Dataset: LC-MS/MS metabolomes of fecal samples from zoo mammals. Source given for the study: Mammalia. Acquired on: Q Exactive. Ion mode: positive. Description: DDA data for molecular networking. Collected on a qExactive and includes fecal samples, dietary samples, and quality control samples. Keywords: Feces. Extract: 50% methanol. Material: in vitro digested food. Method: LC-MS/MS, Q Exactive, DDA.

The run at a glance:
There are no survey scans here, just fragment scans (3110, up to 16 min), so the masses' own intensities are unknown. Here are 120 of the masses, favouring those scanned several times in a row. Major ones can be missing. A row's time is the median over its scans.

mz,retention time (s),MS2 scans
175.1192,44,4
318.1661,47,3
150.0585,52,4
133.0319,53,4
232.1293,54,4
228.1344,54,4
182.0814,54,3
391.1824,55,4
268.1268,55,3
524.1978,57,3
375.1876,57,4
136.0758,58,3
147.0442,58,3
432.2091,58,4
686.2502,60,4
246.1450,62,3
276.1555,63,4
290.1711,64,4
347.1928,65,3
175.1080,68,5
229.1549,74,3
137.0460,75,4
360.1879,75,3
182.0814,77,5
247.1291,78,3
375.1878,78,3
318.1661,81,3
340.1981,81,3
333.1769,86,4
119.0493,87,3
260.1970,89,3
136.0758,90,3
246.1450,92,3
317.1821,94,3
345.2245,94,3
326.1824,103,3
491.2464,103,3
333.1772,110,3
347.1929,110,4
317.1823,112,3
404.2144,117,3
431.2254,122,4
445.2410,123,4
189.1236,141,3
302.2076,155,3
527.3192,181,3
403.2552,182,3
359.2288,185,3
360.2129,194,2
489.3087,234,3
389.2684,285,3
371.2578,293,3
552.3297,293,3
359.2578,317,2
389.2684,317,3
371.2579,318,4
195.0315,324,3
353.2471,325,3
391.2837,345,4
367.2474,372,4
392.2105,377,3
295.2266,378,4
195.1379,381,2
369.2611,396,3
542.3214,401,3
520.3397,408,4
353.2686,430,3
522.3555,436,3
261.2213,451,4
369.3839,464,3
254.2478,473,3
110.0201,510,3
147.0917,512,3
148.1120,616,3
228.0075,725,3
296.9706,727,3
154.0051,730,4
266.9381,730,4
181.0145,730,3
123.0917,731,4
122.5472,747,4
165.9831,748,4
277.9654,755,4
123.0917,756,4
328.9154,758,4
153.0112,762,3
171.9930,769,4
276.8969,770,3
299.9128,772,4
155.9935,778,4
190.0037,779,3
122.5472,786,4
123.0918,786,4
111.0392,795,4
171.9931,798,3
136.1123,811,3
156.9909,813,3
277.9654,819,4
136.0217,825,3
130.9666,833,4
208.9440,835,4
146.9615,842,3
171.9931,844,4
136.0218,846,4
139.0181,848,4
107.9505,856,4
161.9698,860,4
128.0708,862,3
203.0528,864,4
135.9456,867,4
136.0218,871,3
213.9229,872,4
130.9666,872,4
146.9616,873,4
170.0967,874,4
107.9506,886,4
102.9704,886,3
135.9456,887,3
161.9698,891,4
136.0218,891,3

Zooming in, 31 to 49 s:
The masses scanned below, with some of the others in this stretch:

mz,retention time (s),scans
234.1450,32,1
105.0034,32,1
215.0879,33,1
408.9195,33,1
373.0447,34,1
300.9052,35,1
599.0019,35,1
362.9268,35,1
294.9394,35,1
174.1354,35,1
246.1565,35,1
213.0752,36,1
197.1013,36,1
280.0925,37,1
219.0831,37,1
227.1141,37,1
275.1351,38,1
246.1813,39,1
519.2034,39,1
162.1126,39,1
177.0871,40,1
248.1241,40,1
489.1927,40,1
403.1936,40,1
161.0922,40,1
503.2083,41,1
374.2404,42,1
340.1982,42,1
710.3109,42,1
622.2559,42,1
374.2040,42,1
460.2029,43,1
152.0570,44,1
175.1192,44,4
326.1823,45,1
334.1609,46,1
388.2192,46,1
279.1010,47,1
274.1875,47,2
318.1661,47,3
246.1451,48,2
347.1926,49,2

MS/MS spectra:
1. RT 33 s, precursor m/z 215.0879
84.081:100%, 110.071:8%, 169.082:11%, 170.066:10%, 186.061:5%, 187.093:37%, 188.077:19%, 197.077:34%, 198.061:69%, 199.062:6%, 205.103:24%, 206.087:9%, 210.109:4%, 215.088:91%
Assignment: Precursor loses NH3 to 198.061, H2O to 197.077, HCN to 188.077, CO to 187.093. Formula: undetermined. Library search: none.

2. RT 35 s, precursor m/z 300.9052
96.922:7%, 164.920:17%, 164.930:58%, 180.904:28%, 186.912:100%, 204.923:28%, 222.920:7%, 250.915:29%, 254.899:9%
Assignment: Likely inorganic or metal-containing ion.

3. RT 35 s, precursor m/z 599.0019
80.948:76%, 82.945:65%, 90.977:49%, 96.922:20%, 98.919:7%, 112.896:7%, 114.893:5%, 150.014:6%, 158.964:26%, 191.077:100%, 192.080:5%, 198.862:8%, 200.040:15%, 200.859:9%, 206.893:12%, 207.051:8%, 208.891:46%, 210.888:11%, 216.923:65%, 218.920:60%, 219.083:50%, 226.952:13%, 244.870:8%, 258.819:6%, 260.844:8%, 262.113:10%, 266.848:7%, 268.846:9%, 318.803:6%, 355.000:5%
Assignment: Likely inorganic or metal-containing ion.

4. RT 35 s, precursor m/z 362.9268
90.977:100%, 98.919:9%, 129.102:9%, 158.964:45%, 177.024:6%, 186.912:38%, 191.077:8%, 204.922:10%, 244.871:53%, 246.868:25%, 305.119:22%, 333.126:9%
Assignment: Likely salt cluster ion.

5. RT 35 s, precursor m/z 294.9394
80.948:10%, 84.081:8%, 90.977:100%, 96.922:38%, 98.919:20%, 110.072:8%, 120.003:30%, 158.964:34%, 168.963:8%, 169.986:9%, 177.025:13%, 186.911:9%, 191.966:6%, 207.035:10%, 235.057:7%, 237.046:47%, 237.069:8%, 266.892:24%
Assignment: Likely salt cluster ion.

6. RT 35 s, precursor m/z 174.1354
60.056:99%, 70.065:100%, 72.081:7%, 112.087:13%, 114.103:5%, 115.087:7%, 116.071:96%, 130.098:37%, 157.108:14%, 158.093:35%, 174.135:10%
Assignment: Likely formula C6H15N5O ([M+H]+, ion C6H16N5O+).
Peak assignments: m/z 70.065 C4H8N+; m/z 72.081 C4H10N+; m/z 112.087 C5H10N3+ loss of CH6N2O; m/z 114.103 C5H12N3+ loss of CH4N2O; m/z 115.087 C5H11N2O+ loss of CH5N3; m/z 130.098 C5H12N3O+ loss of CH4N2; m/z 157.108 C6H13N4O+ loss of NH3; m/z 174.135 C6H16N5O+ (precursor)
Ranked candidates for C6H15N5O [M+H]+: 2-amino-5-carbamimidamidopentanimidic acid, N=C(N)NCCCC(N)C(N)=O: 0.17; none of these: 0.83

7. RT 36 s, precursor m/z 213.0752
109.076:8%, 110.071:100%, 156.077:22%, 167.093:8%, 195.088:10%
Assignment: [M+K]+ of C6H14N4O2; a weak lead is Arginine, NC(N)=NCCCC(N)C(=O)O or something close to it. Likely class: Carboxylic acids and derivatives. A better scan would help confirm this.
Peak assignments: m/z 109.076 C6H9N2+; m/z 110.071 C5H8N3+; m/z 156.077 C6H10N3O2+
Ranked candidates for C6H14N4O2 [M+K]+: Arginine, NC(N)=NCCCC(N)C(=O)O: 0.27; none of these: 0.73

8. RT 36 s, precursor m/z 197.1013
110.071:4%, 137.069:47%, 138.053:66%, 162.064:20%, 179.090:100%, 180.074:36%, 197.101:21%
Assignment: Appears at about the same time as scan 7, and the two masses fit one molecule, C6H14N4O2, as [M+K]+ there and [M+Na]+ here. Arginine, C6H14N4O2, [M+Na]+, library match (level 2). SMILES N=C(N)NCCCC(N)C(=O)O.
Peak assignments: m/z 110.071 C5H8N3+; m/z 137.069 C5H10N2NaO+ loss of CH4N2O; m/z 138.053 C5H9NNaO2+ loss of CH5N3; m/z 179.090 C6H12N4NaO+ loss of H2O; m/z 180.074 C6H11N3NaO2+ loss of NH3; m/z 197.101 C6H14N4NaO2+ (precursor)

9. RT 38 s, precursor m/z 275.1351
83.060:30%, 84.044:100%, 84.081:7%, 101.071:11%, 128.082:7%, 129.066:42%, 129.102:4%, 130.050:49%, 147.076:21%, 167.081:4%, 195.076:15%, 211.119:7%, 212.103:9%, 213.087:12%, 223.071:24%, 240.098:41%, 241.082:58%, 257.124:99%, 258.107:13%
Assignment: [M+H]+ of C10H18N4O5; a weak lead is H-Gln-Gln-OH, NC(=O)CCC(N)C(=O)NC(CCC(N)=O)C(=O)O or something close to it. Likely class: Carboxylic acids and derivatives.
Peak assignments: m/z 83.060 C4H7N2+; m/z 84.044 C4H6NO+; m/z 84.081 C5H10N+; m/z 101.071 C4H9N2O+; m/z 128.082 C5H10N3O+; m/z 129.066 C5H9N2O2+; m/z 129.102 C6H13N2O+; m/z 130.050 C5H8NO3+; m/z 147.076 C5H11N2O3+; m/z 167.081 C8H11N2O2+; m/z 195.076 C9H11N2O3+; m/z 211.119 C9H15N4O2+ loss of CH2O2 + H2O; m/z 212.103 C9H14N3O3+ loss of CH5NO2; m/z 213.087 C9H13N2O4+ loss of CH6N2O; m/z 240.098 C10H14N3O4+ loss of H2O + NH3; m/z 257.124 C10H17N4O4+ loss of H2O
Ranked candidates for C10H18N4O5 [M+H]+: H-Gln-Gln-OH, NC(=O)CCC(N)C(=O)NC(CCC(N)=O)C(=O)O: 0.42; none of these: 0.58

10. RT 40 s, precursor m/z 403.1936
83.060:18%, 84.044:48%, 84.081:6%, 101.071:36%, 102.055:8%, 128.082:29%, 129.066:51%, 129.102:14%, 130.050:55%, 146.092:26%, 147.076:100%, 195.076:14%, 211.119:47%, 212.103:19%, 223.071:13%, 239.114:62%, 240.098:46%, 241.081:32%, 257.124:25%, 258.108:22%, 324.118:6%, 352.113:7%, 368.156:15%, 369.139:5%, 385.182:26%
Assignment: [M+H]+ of C15H26N6O7; a weak lead is Gln-Gln-Gln, NC(=O)CCC(N)C(=O)NC(CCC(N)=O)C(=O)NC(CCC(N)=O)C(=O)O or something close to it.
Peak assignments: m/z 83.060 C4H7N2+; m/z 84.044 C4H6NO+; m/z 84.081 C5H10N+; m/z 101.071 C4H9N2O+; m/z 102.055 C4H8NO2+; m/z 128.082 C5H10N3O+; m/z 129.066 C5H9N2O2+; m/z 129.102 C6H13N2O+; m/z 130.050 C5H8NO3+; m/z 146.092 C5H12N3O2+; m/z 147.076 C5H11N2O3+; m/z 195.076 C9H11N2O3+; m/z 211.119 C9H15N4O2+; m/z 212.103 C9H14N3O3+; m/z 223.071 C10H11N2O4+; m/z 239.114 C10H15N4O3+; m/z 240.098 C10H14N3O4+; m/z 241.081 C10H13N2O5+; m/z 257.124 C10H17N4O4+; m/z 258.108 C10H16N3O5+; m/z 368.156 C15H22N5O6+ loss of H2O + NH3; m/z 385.182 C15H25N6O6+ loss of H2O
Ranked candidates for C15H26N6O7 [M+H]+: Gln-Gln-Gln, NC(=O)CCC(N)C(=O)NC(CCC(N)=O)C(=O)NC(CCC(N)=O)C(=O)O: 0.38; none of these: 0.62

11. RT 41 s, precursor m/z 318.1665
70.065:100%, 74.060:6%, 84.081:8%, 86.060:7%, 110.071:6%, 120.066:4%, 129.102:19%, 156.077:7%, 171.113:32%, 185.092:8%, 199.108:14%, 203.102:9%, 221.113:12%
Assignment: [M+H]+ of C13H23N3O6; a weak lead is Pro-Thr-Thr, CC(O)C(NC(=O)C(NC(=O)C1CCCN1)C(C)O)C(=O)O or something close to it.
Peak assignments: m/z 70.065 C4H8N+; m/z 74.060 C3H8NO+; m/z 84.081 C5H10N+; m/z 86.060 C4H8NO+; m/z 110.071 C5H8N3+; m/z 120.066 C4H10NO3+; m/z 129.102 C6H13N2O+; m/z 156.077 C6H10N3O2+; m/z 171.113 C8H15N2O2+; m/z 185.092 C8H13N2O3+; m/z 199.108 C9H15N2O3+; m/z 203.102 C8H15N2O4+; m/z 221.113 C8H17N2O5+ loss of C5H7NO
Ranked candidates for C13H23N3O6 [M+H]+: Pro-Thr-Thr, CC(O)C(NC(=O)C(NC(=O)C1CCCN1)C(C)O)C(=O)O: 0.42; none of these: 0.58

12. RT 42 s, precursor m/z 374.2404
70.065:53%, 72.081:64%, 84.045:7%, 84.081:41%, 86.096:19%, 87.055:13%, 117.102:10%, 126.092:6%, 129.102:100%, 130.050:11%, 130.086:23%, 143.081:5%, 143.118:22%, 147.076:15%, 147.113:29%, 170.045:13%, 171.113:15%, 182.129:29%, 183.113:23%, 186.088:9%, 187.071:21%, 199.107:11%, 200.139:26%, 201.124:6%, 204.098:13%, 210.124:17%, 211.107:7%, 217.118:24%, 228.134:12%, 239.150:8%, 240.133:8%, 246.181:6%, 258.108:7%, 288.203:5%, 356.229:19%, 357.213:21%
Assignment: [M+H]+ of C16H31N5O5; a weak lead is Gln-Val-Lys, CC(C)C(NC(=O)C(N)CCC(N)=O)C(=O)NC(CCCCN)C(=O)O or something close to it. Likely class: Polypeptides.
Peak assignments: m/z 70.065 C4H8N+; m/z 72.081 C4H10N+; m/z 84.045 C4H6NO+; m/z 84.081 C5H10N+; m/z 86.096 C5H12N+; m/z 87.055 C3H7N2O+; m/z 117.102 C5H13N2O+; m/z 126.092 C7H12NO+; m/z 129.102 C6H13N2O+; m/z 130.050 C5H8NO3+; m/z 130.086 C6H12NO2+; m/z 143.081 C6H11N2O2+; m/z 143.118 C7H15N2O+; m/z 147.076 C5H11N2O3+; m/z 147.113 C6H15N2O2+; m/z 170.045 C7H8NO4+; m/z 171.113 C8H15N2O2+; m/z 182.129 C9H16N3O+; m/z 183.113 C9H15N2O2+; m/z 186.088 C7H12N3O3+; m/z 187.071 C7H11N2O4+; m/z 199.107 C9H15N2O3+; m/z 200.139 C9H18N3O2+; m/z 201.124 C9H17N2O3+; m/z 204.098 C7H14N3O4+; m/z 210.124 C10H16N3O2+; m/z 211.107 C10H15N2O3+; m/z 217.118 C9H17N2O4+; m/z 228.134 C10H18N3O3+; m/z 239.150 C11H19N4O2+; m/z 246.181 C11H24N3O3+; m/z 258.108 C10H16N3O5+; m/z 288.203 C12H26N5O3+ loss of C4H6O2; m/z 356.229 C16H30N5O4+ loss of H2O; m/z 357.213 C16H29N4O5+ loss of NH3

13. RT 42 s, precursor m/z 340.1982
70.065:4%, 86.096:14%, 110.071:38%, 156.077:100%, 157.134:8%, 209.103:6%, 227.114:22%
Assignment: [M+H]+ of C15H25N5O4; a weak lead is CCC(C)C(NC(=O)C(C)N)C(=O)NC(Cc1cnc[nH]1)C(=O)O or something close to it.
Peak assignments: m/z 70.065 C4H8N+; m/z 86.096 C5H12N+; m/z 110.071 C5H8N3+; m/z 156.077 C6H10N3O2+; m/z 157.134 C8H17N2O+; m/z 209.103 C9H13N4O2+; m/z 227.114 C9H15N4O3+
Ranked candidates for C15H25N5O4 [M+H]+: CCC(C)C(NC(=O)C(C)N)C(=O)NC(Cc1cnc[nH]1)C(=O)O: 0.27; CC(C)CC(NC(=O)C(C)N)C(=O)NC(Cc1cnc[nH]1)C(=O)O: 0.05; none of these: 0.68

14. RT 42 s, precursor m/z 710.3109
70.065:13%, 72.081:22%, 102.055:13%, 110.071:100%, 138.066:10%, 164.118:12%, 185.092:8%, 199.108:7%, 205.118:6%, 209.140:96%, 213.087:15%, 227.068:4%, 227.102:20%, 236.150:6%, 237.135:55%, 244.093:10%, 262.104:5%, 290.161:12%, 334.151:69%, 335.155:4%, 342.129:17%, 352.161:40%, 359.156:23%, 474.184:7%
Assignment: Fragments with one fitting formula: 164.118 C9H14N3+, 138.066 C6H8N3O+, 110.071 C5H8N3+, 102.055 C4H8NO2+, 72.081 C4H10N+, 70.065 C4H8N+. Possible markers: 110.071 (histidine immonium). Ranked ion formulas (unconfirmed): C28H48N5O16+ 0.13. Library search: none.

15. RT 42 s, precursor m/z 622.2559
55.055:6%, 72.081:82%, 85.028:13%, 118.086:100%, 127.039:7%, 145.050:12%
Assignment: Ranked ion formulas (unconfirmed): C23H44NO18+ 0.61; C34H41NO8P+ 0.15. If C23H44NO18+: fragment formulas: 145.050 C6H9O4+, 127.039 C6H7O3+, 118.086 C5H12NO2+, 85.028 C4H5O2+, 72.081 C4H10N+, 55.055 C4H7+. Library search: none.

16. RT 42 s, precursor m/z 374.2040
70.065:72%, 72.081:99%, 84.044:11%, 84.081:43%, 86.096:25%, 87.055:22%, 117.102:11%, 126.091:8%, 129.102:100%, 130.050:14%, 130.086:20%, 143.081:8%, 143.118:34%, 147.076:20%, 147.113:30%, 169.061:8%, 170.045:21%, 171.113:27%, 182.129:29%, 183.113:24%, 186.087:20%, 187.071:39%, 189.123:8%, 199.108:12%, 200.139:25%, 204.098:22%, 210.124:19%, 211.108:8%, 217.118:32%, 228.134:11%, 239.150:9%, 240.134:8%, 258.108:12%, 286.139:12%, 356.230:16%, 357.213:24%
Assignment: Fragments with one fitting formula: 171.113 C8H15N2O2+, 170.045 C7H8NO4+, 169.061 C7H9N2O3+, 147.113 C6H15N2O2+, 147.076 C5H11N2O3+, 143.118 C7H15N2O+, 143.081 C6H11N2O2+, 130.086 C6H12NO2+, 130.050 C5H8NO3+, 129.102 C6H13N2O+, 126.091 C7H12NO+, 117.102 C5H13N2O+, 87.055 C3H7N2O+, 86.096 C5H12N+, 84.081 C5H10N+, 84.044 C4H6NO+, 72.081 C4H10N+, 70.065 C4H8N+. Possible markers: 86.096 (leucine or isoleucine immonium), 84.081 (lysine or pipecolate immonium), 70.065 (proline immonium). Formula: undetermined. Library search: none.

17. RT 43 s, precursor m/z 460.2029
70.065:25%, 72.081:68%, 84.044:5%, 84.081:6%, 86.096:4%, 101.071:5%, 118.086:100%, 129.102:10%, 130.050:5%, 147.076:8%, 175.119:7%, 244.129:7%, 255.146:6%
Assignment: Fragments with one fitting formula: 147.076 C5H11N2O3+, 129.102 C6H13N2O+, 118.086 C5H12NO2+, 101.071 C4H9N2O+, 84.081 C5H10N+, 84.044 C4H6NO+, 72.081 C4H10N+, 70.065 C4H8N+. Possible markers: 70.065 (proline immonium). Formula: undetermined. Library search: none.

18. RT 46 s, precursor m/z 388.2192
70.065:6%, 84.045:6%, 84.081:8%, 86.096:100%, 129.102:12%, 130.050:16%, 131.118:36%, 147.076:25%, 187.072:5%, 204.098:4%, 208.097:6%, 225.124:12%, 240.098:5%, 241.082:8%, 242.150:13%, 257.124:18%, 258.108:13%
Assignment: [M+H]+ of C16H29N5O6; a weak lead is Leu-Gln-Gln, CC(C)CC(N)C(=O)NC(CCC(N)=O)C(=O)NC(CCC(N)=O)C(=O)O or something close to it. Likely class: Polypeptides.
Peak assignments: m/z 70.065 C4H8N+; m/z 84.045 C4H6NO+; m/z 84.081 C5H10N+; m/z 86.096 C5H12N+; m/z 129.102 C6H13N2O+; m/z 130.050 C5H8NO3+; m/z 131.118 C6H15N2O+; m/z 147.076 C5H11N2O3+; m/z 187.072 C7H11N2O4+; m/z 204.098 C7H14N3O4+; m/z 208.097 C11H14NO3+; m/z 225.124 C11H17N2O3+; m/z 240.098 C10H14N3O4+; m/z 241.082 C10H13N2O5+; m/z 242.150 C11H20N3O3+; m/z 257.124 C10H17N4O4+; m/z 258.108 C10H16N3O5+

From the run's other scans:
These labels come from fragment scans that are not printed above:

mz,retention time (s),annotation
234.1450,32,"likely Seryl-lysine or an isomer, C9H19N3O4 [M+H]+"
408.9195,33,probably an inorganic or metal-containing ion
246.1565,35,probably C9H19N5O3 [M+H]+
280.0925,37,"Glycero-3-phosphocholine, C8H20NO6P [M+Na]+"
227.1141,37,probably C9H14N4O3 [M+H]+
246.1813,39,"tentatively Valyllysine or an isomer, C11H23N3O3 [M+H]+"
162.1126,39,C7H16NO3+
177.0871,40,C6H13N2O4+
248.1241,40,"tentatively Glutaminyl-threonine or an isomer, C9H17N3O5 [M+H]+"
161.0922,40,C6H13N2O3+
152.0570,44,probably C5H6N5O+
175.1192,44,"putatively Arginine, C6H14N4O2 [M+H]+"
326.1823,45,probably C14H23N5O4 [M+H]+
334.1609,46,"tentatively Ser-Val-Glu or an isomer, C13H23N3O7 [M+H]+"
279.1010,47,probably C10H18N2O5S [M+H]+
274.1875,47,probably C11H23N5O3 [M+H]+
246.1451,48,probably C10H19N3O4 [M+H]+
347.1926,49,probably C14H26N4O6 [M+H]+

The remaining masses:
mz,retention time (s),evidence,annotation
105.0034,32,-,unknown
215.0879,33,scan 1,unknown
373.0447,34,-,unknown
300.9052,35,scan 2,probably an inorganic or metal-containing ion
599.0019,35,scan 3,probably an inorganic or metal-containing ion
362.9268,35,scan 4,probably a salt cluster ion
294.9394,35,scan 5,probably a salt cluster ion
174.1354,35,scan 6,probably C6H15N5O [M+H]+
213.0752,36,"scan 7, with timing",probably [M+K]+ of the molecule that gives 197.1013 (putatively Arginine)
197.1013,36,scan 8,"putatively Arginine, C6H14N4O2 [M+Na]+"
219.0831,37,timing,probably [M+2Na-H]+ of the molecule that gives 197.1013 (putatively Arginine)
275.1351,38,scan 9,"tentatively H-Gln-Gln-OH or an isomer, C10H18N4O5 [M+H]+"
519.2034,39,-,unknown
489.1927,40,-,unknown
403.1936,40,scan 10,"tentatively Gln-Gln-Gln or an isomer, C15H26N6O7 [M+H]+"
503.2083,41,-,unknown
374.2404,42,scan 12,"tentatively Gln-Val-Lys or an isomer, C16H31N5O5 [M+H]+"
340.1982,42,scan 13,"tentatively CCC(C)C(NC(=O)C(C)N)C(=O)NC(Cc1cnc[nH]1)C(=O)O or an isomer, C15H25N5O4 [M+H]+"
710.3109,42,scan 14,unknown
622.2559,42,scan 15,unknown
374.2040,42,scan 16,unknown
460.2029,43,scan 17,unknown
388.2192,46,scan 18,"tentatively Leu-Gln-Gln or an isomer, C16H29N5O6 [M+H]+"
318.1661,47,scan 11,"tentatively Pro-Thr-Thr or an isomer, C13H23N3O6 [M+H]+"

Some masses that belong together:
- At 36 s, 3 masses probably come from one molecule, putatively Arginine (C6H14N4O2): 197.1013 [M+Na]+, 213.0752 [M+K]+ and 219.0831 [M+2Na-H]+.